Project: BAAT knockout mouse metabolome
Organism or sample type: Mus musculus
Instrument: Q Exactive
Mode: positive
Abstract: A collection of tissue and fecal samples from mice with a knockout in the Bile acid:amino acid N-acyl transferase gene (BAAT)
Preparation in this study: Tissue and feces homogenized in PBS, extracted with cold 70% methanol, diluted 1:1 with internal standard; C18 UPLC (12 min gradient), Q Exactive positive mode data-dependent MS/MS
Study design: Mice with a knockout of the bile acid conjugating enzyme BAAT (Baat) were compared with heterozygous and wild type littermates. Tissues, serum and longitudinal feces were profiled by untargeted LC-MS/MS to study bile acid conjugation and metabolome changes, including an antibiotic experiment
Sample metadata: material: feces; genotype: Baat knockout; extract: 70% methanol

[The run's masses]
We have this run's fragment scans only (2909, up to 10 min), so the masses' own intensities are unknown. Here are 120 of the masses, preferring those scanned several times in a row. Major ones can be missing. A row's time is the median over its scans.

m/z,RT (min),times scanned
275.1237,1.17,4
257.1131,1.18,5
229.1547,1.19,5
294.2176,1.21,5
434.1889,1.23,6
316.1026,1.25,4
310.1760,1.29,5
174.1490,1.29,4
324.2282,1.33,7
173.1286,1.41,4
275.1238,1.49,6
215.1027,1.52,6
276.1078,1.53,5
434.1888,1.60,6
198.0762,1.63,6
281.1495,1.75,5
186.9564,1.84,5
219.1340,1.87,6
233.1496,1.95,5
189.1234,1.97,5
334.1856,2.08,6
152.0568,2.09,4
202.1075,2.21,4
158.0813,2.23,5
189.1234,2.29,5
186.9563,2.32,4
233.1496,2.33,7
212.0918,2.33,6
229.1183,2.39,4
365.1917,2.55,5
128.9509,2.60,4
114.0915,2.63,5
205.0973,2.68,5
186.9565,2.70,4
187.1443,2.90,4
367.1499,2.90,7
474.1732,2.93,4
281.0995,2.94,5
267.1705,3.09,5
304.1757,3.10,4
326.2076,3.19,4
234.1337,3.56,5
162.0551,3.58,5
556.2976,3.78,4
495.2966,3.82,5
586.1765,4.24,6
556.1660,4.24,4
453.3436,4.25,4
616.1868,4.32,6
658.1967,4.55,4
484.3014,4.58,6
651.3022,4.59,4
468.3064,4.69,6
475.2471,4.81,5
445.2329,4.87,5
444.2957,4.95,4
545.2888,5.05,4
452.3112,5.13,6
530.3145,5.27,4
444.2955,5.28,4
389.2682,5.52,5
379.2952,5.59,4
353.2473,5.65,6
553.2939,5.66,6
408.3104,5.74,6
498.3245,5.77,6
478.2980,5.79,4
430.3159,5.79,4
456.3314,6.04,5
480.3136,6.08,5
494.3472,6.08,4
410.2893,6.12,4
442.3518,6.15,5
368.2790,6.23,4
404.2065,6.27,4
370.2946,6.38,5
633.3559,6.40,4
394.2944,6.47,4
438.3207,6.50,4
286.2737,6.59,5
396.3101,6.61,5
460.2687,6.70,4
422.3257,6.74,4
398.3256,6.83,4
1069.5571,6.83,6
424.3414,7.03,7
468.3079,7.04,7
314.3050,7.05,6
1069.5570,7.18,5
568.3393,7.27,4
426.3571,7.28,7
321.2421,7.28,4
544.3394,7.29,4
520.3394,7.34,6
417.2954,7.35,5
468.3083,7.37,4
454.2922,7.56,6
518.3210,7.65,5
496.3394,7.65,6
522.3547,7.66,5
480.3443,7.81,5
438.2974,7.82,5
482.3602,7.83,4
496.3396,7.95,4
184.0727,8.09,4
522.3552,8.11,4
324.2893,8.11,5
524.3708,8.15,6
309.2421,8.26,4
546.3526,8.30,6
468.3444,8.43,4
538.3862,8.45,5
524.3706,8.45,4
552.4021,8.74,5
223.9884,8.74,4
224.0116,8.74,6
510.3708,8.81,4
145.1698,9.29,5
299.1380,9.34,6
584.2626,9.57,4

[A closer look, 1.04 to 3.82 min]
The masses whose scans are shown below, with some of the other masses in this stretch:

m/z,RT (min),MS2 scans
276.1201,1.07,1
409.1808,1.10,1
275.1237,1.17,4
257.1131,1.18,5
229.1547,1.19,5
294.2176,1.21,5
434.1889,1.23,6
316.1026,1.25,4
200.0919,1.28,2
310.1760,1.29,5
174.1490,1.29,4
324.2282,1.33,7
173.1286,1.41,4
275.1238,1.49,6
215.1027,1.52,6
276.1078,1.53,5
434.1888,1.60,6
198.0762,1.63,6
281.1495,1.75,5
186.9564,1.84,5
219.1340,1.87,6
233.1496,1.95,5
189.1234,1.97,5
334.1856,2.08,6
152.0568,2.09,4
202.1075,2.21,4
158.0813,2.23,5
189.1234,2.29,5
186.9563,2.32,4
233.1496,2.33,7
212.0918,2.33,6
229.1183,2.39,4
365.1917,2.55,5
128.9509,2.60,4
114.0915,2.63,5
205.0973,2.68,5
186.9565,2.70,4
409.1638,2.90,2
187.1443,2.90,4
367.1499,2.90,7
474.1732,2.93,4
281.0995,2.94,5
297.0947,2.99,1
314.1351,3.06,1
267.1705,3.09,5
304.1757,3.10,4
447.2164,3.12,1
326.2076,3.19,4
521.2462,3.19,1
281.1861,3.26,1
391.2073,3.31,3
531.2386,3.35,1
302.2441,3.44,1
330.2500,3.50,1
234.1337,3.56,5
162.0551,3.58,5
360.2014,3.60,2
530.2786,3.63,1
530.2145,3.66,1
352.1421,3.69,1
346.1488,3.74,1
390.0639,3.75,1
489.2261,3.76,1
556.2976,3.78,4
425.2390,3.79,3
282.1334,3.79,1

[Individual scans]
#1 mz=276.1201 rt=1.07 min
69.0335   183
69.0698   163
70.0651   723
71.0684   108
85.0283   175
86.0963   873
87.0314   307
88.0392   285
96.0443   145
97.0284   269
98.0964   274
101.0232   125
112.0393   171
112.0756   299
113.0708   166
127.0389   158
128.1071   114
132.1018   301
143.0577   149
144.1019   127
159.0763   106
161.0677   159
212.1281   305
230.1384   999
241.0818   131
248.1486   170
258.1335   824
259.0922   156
Precursor loses H2O + NH3 to 241.0818. Fragments with one fitting formula: 159.0763 C6H11N2O3+, 144.1019 C7H14NO2+, 132.1018 C6H14NO2+, 128.1071 C7H14NO+, 127.0389 C6H7O3+, 113.0708 C5H9N2O+, 112.0756 C6H10NO+, 112.0393 C5H6NO2+, 101.0232 C4H5O3+, 98.0964 C6H12N+, 97.0284 C5H5O2+, 96.0443 C5H6NO+, 88.0392 C3H6NO2+, 86.0963 C5H12N+, 85.0283 C4H5O2+, 70.0651 C4H8N+, 69.0698 C5H9+, 69.0335 C4H5O+. No confident formula. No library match.

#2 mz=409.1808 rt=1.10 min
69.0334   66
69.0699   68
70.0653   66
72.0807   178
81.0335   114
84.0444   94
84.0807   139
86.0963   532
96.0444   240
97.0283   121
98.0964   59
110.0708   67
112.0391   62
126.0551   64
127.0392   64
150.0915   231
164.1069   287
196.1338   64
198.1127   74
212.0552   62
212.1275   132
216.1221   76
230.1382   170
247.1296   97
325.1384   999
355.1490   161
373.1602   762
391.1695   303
C16H29N2O10+; most likely C16H28N2O10 as [M+H]+. No structure assigned.
Peak formulas, by exact mass: 69.0334 = C4H5O+; 69.0699 = C5H9+; 70.0653 = C4H8N+; 72.0807 = C4H10N+; 81.0335 = C5H5O+; 84.0444 = C4H6NO+; 84.0807 = C5H10N+; 86.0963 = C5H12N+; 96.0444 = C5H6NO+; 97.0283 = C5H5O2+; 98.0964 = C6H12N+; 112.0391 = C5H6NO2+; 126.0551 = C6H8NO2+; 127.0392 = C6H7O3+; 150.0915 = C9H12NO+; 164.1069 = C10H14NO+; 196.1338 = C11H18NO2+; 198.1127 = C10H16NO3+; 212.0552 = C9H10NO5+; 212.1275 = C11H18NO3+ (loss of C5H11NO7); 216.1221 = C10H18NO4+ (loss of C6H11NO6); 230.1382 = C11H20NO4+ (loss of C5H9NO6); 247.1296 = C10H19N2O5+ (loss of C6H10O5); 325.1384 = C15H21N2O6+; 355.1490 = C16H23N2O7+ (loss of 3 H2O); 373.1602 = C16H25N2O8+ (loss of 2 H2O); 391.1695 = C16H27N2O9+ (loss of H2O)
Chance of each structure for C16H28N2O10 [M+H]+: N-(1-deoxyfructos-1-yl)-isoleucyl-aspartate, CCC(C)C(NCC1(O)OCC(O)C(O)C1O)C(=O)NC(CC(=O)O)C(=O)O 0.35; N-(1-deoxyfructos-1-yl)-valyl-glutamate, CC(C)C(NCC1(O)OCC(O)C(O)C1O)C(=O)NC(CCC(=O)O)C(=O)O 0.05; CC(C)CC(NCC(=O)C(O)C(O)C(O)CO)C(=O)NC(CC(=O)O)C(=O)O (in silico) 0.04; something else 0.56

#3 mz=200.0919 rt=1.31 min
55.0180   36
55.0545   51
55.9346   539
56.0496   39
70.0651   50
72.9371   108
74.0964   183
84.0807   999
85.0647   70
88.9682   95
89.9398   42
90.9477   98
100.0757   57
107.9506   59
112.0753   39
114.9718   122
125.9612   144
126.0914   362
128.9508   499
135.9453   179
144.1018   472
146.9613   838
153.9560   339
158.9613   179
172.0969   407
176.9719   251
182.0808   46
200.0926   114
Composition C9H14NO4+; not identified further. Some main peaks are unassigned, so the spectrum may be mixed.

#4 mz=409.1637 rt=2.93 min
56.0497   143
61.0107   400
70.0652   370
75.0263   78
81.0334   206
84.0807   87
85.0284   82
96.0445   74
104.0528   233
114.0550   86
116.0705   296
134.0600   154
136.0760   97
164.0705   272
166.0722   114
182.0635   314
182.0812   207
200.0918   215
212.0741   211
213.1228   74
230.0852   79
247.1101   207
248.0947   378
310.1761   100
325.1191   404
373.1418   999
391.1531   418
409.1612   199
Precursor loses H2O to 391.1531, 2 H2O to 373.1418, C6H10O5 to 247.1101. Candidate ion formulas, none certain: C16H29N2O8S+ 0.82. The first would be C16H28N2O8S as [M+H]+. Assuming C16H29N2O8S+: peaks explained: 391.1531 C16H27N2O7S+, 373.1418 C16H25N2O6S+, 248.0947 C10H18NO4S+, 247.1101 C10H19N2O3S+, 230.0852 C10H16NO3S+, 213.1228 C10H17N2O3+, 212.0741 C10H14NO2S+, 200.0918 C9H14NO4+, 182.0812 C9H12NO3+, 182.0635 C9H12NOS+, 164.0705 C9H10NO2+, 136.0760 C8H10NO+, 134.0600 C8H8NO+, 116.0705 C5H10NO2+, 114.0550 C5H8NO2+, 104.0528 C4H10NS+, 96.0445 C5H6NO+, 85.0284 C4H5O2+, 84.0807 C5H10N+, 81.0334 C5H5O+, 75.0263 C3H7S+, 70.0652 C4H8N+, 61.0107 C2H5S+, 56.0497 C3H6N+. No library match.

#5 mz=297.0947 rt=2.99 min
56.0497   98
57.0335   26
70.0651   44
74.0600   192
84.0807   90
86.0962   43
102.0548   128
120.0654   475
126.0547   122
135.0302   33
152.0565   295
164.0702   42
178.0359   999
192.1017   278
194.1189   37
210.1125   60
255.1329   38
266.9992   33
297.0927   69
Fragments with one fitting formula: 126.0547 C6H8NO2+, 120.0654 C4H10NO3+, 102.0548 C4H8NO2+, 84.0807 C5H10N+, 74.0600 C3H8NO+, 56.0497 C3H6N+. No confident formula. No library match.

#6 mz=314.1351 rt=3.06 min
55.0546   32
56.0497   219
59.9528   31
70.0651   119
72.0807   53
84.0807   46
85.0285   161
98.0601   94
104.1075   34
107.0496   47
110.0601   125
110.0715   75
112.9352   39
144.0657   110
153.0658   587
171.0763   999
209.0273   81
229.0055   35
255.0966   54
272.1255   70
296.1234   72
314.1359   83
Candidate ion formulas, none certain: C13H20N3O6+ 0.72. The first would be C13H19N3O6 as [M+H]+. Assuming C13H20N3O6+: fragments: 296.1234 C13H18N3O5+, 255.0966 C11H15N2O5+, 171.0763 C7H11N2O3+, 153.0658 C7H9N2O2+, 144.0657 C6H10NO3+, 110.0715 C5H8N3+, 110.0601 C6H8NO+, 107.0496 C7H7O+, 98.0601 C5H8NO+, 85.0285 C4H5O2+, 84.0807 C5H10N+, 72.0807 C4H10N+, 70.0651 C4H8N+, 56.0497 C3H6N+. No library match.

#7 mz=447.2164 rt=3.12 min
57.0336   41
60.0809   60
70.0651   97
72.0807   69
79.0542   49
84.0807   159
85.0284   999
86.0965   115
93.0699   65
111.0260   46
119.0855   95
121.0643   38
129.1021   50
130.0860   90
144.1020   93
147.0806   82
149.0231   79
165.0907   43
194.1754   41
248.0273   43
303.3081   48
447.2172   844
Fragments with one fitting formula: 144.1020 C7H14NO2+, 130.0860 C6H12NO2+, 129.1021 C6H13N2O+, 119.0855 C9H11+, 93.0699 C7H9+, 86.0965 C5H12N+, 85.0284 C4H5O2+, 84.0807 C5H10N+, 72.0807 C4H10N+, 70.0651 C4H8N+, 60.0809 C3H10N+. Candidate ion formulas, none certain: C20H35N2O7S+ 0.22. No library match.

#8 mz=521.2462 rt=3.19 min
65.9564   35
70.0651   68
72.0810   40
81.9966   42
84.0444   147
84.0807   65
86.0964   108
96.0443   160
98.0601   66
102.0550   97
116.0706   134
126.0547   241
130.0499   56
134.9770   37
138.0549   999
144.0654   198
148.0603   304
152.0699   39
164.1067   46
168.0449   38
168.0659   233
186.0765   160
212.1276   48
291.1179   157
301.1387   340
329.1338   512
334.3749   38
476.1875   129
Precursor loses C2H7N to 476.1875. Fragments with one fitting formula: 168.0659 C8H10NO3+, 144.0654 C6H10NO3+, 138.0549 C7H8NO2+, 130.0499 C5H8NO3+, 126.0547 C6H8NO2+, 116.0706 C5H10NO2+, 102.0550 C4H8NO2+, 98.0601 C5H8NO+, 96.0443 C5H6NO+, 86.0964 C5H12N+, 84.0807 C5H10N+, 84.0444 C4H6NO+, 70.0651 C4H8N+. No confident formula. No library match.

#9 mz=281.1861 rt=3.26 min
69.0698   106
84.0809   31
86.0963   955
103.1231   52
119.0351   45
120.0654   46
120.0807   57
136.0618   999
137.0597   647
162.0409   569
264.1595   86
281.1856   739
C15H25N2O3+; most likely C15H24N2O3 as [M+H]+. No structure assigned. Likely class: Phenols.
Peak formulas, by exact mass: 69.0698 = C5H9+; 86.0963 = C5H12N+ (loss of C10H13NO3); 103.1231 = C5H15N2+ (loss of C10H10O3); 120.0654 = C4H10NO3+ (loss of C11H15N); 120.0807 = C8H10N+ (loss of C7H15NO3); 137.0597 = C8H9O2+ (loss of C7H16N2O); 264.1595 = C15H22NO3+ (loss of NH3); 281.1856 = C15H25N2O3+ precursor
Chance of each structure for C15H24N2O3 [M+H]+: COc1cc(CCC(=O)NCCCCCN)ccc1O (in silico) 0.19; something else 0.81

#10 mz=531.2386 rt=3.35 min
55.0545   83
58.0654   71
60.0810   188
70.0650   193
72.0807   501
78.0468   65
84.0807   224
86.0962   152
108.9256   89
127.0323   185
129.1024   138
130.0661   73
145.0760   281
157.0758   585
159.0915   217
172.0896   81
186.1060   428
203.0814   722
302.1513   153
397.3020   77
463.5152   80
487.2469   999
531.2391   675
Fragments with one fitting formula: 159.0915 C10H11N2+, 157.0758 C10H9N2+, 145.0760 C9H9N2+, 129.1024 C6H13N2O+, 86.0962 C5H12N+, 84.0807 C5H10N+, 72.0807 C4H10N+, 70.0650 C4H8N+, 60.0810 C3H10N+, 58.0654 C3H8N+, 55.0545 C4H7+. No confident formula. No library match.

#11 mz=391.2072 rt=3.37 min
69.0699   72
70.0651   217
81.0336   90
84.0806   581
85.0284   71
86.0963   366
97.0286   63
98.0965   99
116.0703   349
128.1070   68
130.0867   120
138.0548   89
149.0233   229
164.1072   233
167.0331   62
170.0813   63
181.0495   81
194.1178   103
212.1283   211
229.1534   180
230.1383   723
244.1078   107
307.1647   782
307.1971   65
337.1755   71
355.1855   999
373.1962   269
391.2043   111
C17H31N2O8+; most likely C17H30N2O8 as [M+H]+. No structure assigned. Likely class: Carboxylic acids and derivatives. A better scan would help confirm this.
Peak formulas, by exact mass: 69.0699 = C5H9+; 70.0651 = C4H8N+; 81.0336 = C5H5O+; 84.0806 = C5H10N+; 85.0284 = C4H5O2+; 86.0963 = C5H12N+; 97.0286 = C5H5O2+; 98.0965 = C6H12N+; 116.0703 = C5H10NO2+; 128.1070 = C7H14NO+; 130.0867 = C6H12NO2+; 138.0548 = C7H8NO2+; 149.0233 = C8H5O3+; 164.1072 = C10H14NO+; 167.0331 = C8H7O4+; 170.0813 = C8H12NO3+; 181.0495 = C9H9O4+; 194.1178 = C11H16NO2+ (loss of C6H15NO6); 212.1283 = C11H18NO3+ (loss of C6H13NO5); 230.1383 = C11H20NO4+ (loss of C6H11NO4); 307.1647 = C16H23N2O4+; 337.1755 = C17H25N2O5+ (loss of 3 H2O); 355.1855 = C17H27N2O6+ (loss of 2 H2O); 373.1962 = C17H29N2O7+ (loss of H2O); 391.2043 = C17H31N2O8+ precursor
Chance of each structure for C17H30N2O8 [M+H]+: CC(C)CC(NCC(=O)C(O)C(O)C(O)CO)C(=O)N1CCCC1C(=O)O (in silico) 0.13; something else 0.87

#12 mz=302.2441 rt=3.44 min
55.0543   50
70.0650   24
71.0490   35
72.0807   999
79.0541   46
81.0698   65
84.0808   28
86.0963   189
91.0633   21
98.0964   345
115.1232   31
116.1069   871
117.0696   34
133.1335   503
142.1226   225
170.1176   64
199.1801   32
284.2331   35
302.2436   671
C15H32N3O3+; most likely C15H31N3O3 as [M+H]+. No structure assigned. Likely class: Carboxylic acids and derivatives.
Peak formulas, by exact mass: 55.0543 = C4H7+; 72.0807 = C4H10N+; 79.0541 = C6H7+; 81.0698 = C6H9+; 86.0963 = C5H12N+; 98.0964 = C6H12N+; 116.1069 = C6H14NO+ (loss of C9H18N2O2); 133.1335 = C6H17N2O+ (loss of C9H15NO2); 142.1226 = C8H16NO+ (loss of C7H16N2O2); 170.1176 = C9H16NO2+ (loss of C6H16N2O); 302.2436 = C15H32N3O3+ precursor

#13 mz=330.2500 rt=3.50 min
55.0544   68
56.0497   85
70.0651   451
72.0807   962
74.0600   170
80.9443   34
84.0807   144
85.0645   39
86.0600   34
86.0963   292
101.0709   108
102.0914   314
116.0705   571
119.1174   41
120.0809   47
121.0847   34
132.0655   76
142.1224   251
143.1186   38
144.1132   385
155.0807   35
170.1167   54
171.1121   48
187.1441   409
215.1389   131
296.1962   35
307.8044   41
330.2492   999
Best ion formula, uncertain: C15H32N5O3+.
Peak formulas, by exact mass: 55.0544 = C4H7+; 56.0497 = C3H6N+; 70.0651 = C4H8N+; 72.0807 = C4H10N+; 74.0600 = C3H8NO+; 84.0807 = C5H10N+; 85.0645 = C5H9O+; 86.0963 = C5H12N+; 101.0709 = C4H9N2O+; 102.0914 = C5H12NO+; 116.0705 = C5H10NO2+; 119.1174 = C5H15N2O+; 120.0809 = C8H10N+; 132.0655 = C5H10NO3+ (loss of C10H22N4); 142.1224 = C8H16NO+ (loss of C7H16N4O2); 144.1132 = C6H14N3O+ (loss of C9H18N2O2); 170.1167 = C9H16NO2+ (loss of C6H16N4O); 171.1121 = C8H15N2O2+ (loss of C7H17N3O); 187.1441 = C9H19N2O2+ (loss of C6H13N3O); 215.1389 = C10H19N2O3+ (loss of C5H13N3); 330.2492 = C15H32N5O3+ precursor

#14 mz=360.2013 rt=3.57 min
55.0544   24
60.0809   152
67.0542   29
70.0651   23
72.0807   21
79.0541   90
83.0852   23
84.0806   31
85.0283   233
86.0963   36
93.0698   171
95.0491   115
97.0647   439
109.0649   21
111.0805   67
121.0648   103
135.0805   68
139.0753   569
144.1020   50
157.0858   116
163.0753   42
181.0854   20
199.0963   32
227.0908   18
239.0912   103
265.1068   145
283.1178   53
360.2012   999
C17H30NO7+; most likely C17H29NO7 as [M+H]+. No structure assigned. Likely class: Fatty Acyls.
Peak formulas, by exact mass: 55.0544 = C4H7+; 60.0809 = C3H10N+; 67.0542 = C5H7+; 70.0651 = C4H8N+; 79.0541 = C6H7+; 83.0852 = C6H11+; 84.0806 = C5H10N+; 85.0283 = C4H5O2+; 86.0963 = C5H12N+; 93.0698 = C7H9+; 95.0491 = C6H7O+; 97.0647 = C6H9O+; 111.0805 = C7H11O+; 121.0648 = C8H9O+; 135.0805 = C9H11O+; 139.0753 = C8H11O2+; 144.1020 = C7H14NO2+; 157.0858 = C8H13O3+; 163.0753 = C10H11O2+; 199.0963 = C10H15O4+ (loss of C7H15NO3); 265.1068 = C14H17O5+; 283.1178 = C14H19O6+; 360.2012 = C17H30NO7+ precursor
Chance of each structure for C17H29NO7 [M+H]+: C[N+](C)(C)CC(CC(=O)[O-])OC(=O)CC1CCC(CCCC(=O)O)O1 (in silico) 0.11; something else 0.89

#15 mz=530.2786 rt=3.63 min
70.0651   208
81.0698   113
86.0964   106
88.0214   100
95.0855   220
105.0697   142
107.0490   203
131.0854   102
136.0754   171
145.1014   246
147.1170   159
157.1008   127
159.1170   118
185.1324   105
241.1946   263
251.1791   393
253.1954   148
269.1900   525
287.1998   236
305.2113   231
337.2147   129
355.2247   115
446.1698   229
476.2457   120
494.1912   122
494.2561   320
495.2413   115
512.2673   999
Best ion formula, uncertain: C26H44NO8S+.
Peak formulas, by exact mass: 70.0651 = C4H8N+; 81.0698 = C6H9+; 86.0964 = C5H12N+; 88.0214 = C3H6NS+; 95.0855 = C7H11+; 105.0697 = C8H9+; 107.0490 = C7H7O+; 131.0854 = C10H11+; 136.0754 = C8H10NO+; 145.1014 = C11H13+; 147.1170 = C11H15+; 157.1008 = C12H13+; 159.1170 = C12H15+; 185.1324 = C14H17+; 241.1946 = C18H25+; 251.1791 = C19H23+; 253.1954 = C19H25+; 269.1900 = C19H25O+; 287.1998 = C19H27O2+; 305.2113 = C19H29O3+; 337.2147 = C23H29O2+; 476.2457 = C26H38NO5S+ (loss of 3 H2O); 494.2561 = C26H40NO6S+ (loss of 2 H2O); 495.2413 = C26H39O7S+ (loss of H2O + NH3); 512.2673 = C26H42NO7S+ (loss of H2O)

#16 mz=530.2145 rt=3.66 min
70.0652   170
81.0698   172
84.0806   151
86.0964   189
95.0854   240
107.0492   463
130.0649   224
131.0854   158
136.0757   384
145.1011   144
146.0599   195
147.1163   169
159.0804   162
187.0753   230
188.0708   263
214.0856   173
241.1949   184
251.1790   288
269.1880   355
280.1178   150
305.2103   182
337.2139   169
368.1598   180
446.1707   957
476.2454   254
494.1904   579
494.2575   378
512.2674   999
Fragments with one fitting formula: 147.1163 C11H15+, 145.1011 C11H13+, 136.0757 C8H10NO+, 131.0854 C10H11+, 130.0649 C9H8N+, 107.0492 C7H7O+, 95.0854 C7H11+, 86.0964 C5H12N+, 84.0806 C5H10N+, 81.0698 C6H9+, 70.0652 C4H8N+. No confident formula. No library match.

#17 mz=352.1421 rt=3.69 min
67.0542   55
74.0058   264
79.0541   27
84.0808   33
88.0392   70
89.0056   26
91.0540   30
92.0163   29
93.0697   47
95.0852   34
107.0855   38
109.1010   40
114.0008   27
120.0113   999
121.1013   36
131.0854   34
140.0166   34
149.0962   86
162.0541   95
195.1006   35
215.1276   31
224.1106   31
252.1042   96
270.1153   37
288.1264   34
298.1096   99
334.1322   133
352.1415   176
C14H26NO7S+; most likely C14H25NO7S as [M+H]+. No structure assigned. Likely class: Carboxylic acids and derivatives.
Peak formulas, by exact mass: 67.0542 = C5H7+; 74.0058 = C2H4NS+; 88.0392 = C3H6NO2+; 93.0697 = C7H9+; 109.1010 = C8H13+; 120.0113 = C3H6NO2S+; 149.0962 = C10H13O+; 162.0541 = C9H8NO2+; 252.1042 = C13H18NO2S+; 298.1096 = C14H20NO4S+ (loss of 3 H2O); 334.1322 = C14H24NO6S+ (loss of H2O); 352.1415 = C14H26NO7S+ precursor
Chance of each structure for C14H25NO7S [M+H]+: NC(CSC(CCCCCCCC(=O)O)C(O)C(=O)O)C(=O)O (in silico) 0.08; NC(CSC(C(=O)O)C(O)CCCCCCCC(=O)O)C(=O)O (in silico) 0.03; something else 0.89

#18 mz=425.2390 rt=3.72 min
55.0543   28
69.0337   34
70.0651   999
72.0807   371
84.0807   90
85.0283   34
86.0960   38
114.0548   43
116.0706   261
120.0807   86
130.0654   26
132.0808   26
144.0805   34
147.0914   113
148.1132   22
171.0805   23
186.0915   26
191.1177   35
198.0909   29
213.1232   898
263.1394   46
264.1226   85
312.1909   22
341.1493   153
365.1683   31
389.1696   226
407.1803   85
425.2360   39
Composition C20H33N4O6+; not identified further. Likely class: Polypeptides.
Peak formulas, by exact mass: 70.0651 = C4H8N+; 72.0807 = C4H10N+; 84.0807 = C5H10N+; 114.0548 = C5H8NO2+; 116.0706 = C5H10NO2+; 120.0807 = C8H10N+; 147.0914 = C9H11N2+; 213.1232 = C10H17N2O3+; 263.1394 = C14H19N2O3+ (loss of C6H14N2O3); 264.1226 = C14H18NO4+ (loss of C6H15N3O2); 425.2360 = C20H33N4O6+ precursor

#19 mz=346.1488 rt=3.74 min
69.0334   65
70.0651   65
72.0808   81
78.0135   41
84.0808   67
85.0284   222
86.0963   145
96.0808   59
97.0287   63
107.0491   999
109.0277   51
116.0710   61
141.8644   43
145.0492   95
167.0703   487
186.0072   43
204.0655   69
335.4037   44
[M+NH4]+ of C15H20O8; a weak lead is Dihydromelilotoside, O=C(O)CCc1ccccc1OC1OC(CO)C(O)C(O)C1O or something close to it. A better scan would help confirm this.
Peak formulas, by exact mass: 69.0334 = C4H5O+; 85.0284 = C4H5O2+; 97.0287 = C5H5O2+; 107.0491 = C7H7O+; 109.0277 = C6H5O2+; 145.0492 = C6H9O4+; 167.0703 = C9H11O3+ (loss of C6H13NO5)

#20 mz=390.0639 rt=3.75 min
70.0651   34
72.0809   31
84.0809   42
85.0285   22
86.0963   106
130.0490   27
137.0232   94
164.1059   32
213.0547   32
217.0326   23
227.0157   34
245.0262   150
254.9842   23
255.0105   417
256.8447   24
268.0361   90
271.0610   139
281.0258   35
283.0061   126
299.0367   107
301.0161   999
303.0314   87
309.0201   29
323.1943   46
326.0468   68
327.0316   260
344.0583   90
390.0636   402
Composition C18H16NO7S+; not identified further.
Peak formulas, by exact mass: 137.0232 = C7H5O3+; 245.0262 = C13H9O3S+ (loss of C5H7NO4); 271.0610 = C15H11O5+ (loss of C3H5NO2S); 299.0367 = C16H11O4S+ (loss of C2H5NO3); 301.0161 = C15H9O5S+ (loss of C3H7NO2); 303.0314 = C15H11O5S+ (loss of C3H5NO2); 326.0468 = C17H12NO4S+ (loss of CH2O2 + H2O); 327.0316 = C17H11O5S+ (loss of CH5NO2); 344.0583 = C17H14NO5S+ (loss of CH2O2); 390.0636 = C18H16NO7S+ precursor

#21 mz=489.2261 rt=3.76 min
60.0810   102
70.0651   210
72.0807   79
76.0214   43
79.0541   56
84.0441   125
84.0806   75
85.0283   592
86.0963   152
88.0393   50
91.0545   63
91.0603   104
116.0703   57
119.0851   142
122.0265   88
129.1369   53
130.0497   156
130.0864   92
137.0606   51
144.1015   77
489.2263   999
Fragments with one fitting formula: 130.0864 C6H12NO2+, 130.0497 C5H8NO3+, 119.0851 C9H11+, 116.0703 C5H10NO2+, 91.0545 C7H7+, 88.0393 C3H6NO2+, 86.0963 C5H12N+, 85.0283 C4H5O2+, 84.0806 C5H10N+, 84.0441 C4H6NO+, 79.0541 C6H7+, 72.0807 C4H10N+, 70.0651 C4H8N+, 60.0810 C3H10N+. Candidate ion formulas, none certain: C22H37N2O8S+ 0.11. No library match.

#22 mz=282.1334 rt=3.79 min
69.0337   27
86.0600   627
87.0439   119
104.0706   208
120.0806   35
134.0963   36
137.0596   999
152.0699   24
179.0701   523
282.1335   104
Composition C14H20NO5+; not identified further.
Peak formulas, by exact mass: 86.0600 = C4H8NO+ (loss of C10H12O4); 87.0439 = C4H7O2+ (loss of C10H13NO3); 104.0706 = C4H10NO2+ (loss of C10H10O3); 137.0596 = C8H9O2+ (loss of C6H11NO3); 179.0701 = C10H11O3+ (loss of C4H9NO2); 282.1335 = C14H20NO5+ precursor

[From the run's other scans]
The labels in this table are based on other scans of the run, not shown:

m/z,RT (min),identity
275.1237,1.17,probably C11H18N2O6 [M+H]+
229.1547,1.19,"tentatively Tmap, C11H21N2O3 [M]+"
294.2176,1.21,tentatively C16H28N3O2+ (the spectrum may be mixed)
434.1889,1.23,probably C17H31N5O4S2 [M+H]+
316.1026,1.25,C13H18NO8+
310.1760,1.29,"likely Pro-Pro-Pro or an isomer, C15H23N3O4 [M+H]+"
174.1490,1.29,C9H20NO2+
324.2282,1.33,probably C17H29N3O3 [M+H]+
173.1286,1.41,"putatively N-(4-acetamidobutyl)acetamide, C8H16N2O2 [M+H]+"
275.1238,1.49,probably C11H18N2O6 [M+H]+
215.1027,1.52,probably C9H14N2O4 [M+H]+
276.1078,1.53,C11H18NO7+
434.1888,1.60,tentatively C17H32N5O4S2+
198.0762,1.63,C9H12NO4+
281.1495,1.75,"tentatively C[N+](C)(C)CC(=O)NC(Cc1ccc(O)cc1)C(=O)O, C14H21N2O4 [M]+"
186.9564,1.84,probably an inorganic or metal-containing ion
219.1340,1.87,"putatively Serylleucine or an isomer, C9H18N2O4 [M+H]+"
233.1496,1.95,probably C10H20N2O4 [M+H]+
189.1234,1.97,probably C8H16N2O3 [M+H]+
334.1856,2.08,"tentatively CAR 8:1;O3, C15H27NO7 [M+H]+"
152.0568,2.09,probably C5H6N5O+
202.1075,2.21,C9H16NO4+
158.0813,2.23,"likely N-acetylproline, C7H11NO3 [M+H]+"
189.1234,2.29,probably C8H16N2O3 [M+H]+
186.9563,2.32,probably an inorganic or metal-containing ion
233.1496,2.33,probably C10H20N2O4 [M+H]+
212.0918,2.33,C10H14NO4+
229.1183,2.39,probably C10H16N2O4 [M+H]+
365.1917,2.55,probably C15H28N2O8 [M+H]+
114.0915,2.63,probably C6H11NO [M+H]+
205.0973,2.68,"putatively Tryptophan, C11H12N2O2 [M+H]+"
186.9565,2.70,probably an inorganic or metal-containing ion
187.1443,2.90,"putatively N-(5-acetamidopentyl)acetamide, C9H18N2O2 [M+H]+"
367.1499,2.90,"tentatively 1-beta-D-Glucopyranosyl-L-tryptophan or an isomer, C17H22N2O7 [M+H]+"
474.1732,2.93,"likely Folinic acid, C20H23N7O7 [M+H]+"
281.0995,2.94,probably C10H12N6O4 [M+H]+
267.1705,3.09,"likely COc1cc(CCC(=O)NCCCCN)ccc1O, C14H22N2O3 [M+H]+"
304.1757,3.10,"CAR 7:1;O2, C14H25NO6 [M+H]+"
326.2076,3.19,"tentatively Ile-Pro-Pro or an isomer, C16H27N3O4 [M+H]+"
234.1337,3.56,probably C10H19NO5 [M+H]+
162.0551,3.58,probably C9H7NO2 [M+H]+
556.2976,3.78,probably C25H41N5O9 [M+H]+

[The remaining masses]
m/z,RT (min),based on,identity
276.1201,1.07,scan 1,unlabelled
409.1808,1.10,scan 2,probably C16H28N2O10 [M+H]+
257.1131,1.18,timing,probably [M+H-H2O]+ of the molecule that gives 275.1237 (C11H18N2O6)
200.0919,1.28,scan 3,probably C9H14NO4+ (the spectrum may be mixed)
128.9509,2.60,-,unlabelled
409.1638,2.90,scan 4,unlabelled
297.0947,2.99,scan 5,unlabelled
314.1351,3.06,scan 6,unlabelled
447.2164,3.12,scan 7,unlabelled
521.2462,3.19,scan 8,unlabelled
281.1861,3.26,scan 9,probably C15H24N2O3 [M+H]+
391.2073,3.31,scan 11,probably C17H30N2O8 [M+H]+
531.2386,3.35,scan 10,unlabelled
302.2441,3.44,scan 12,probably C15H31N3O3 [M+H]+
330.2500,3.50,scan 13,tentatively C15H32N5O3+
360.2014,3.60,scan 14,probably C17H29NO7 [M+H]+
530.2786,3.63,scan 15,tentatively C26H44NO8S+
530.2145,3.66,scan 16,unlabelled
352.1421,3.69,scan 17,probably C14H25NO7S [M+H]+
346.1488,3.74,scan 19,"tentatively Dihydromelilotoside or an isomer, C15H20O8 [M+NH4]+"
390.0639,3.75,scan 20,C18H16NO7S+
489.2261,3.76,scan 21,unlabelled
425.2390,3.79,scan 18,C20H33N4O6+
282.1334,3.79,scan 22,C14H20NO5+

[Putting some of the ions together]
- At 1.17 min, 2 masses probably come from one molecule, C11H18N2O6: 275.1237 [M+H]+ and 257.1131 [M+H-H2O]+.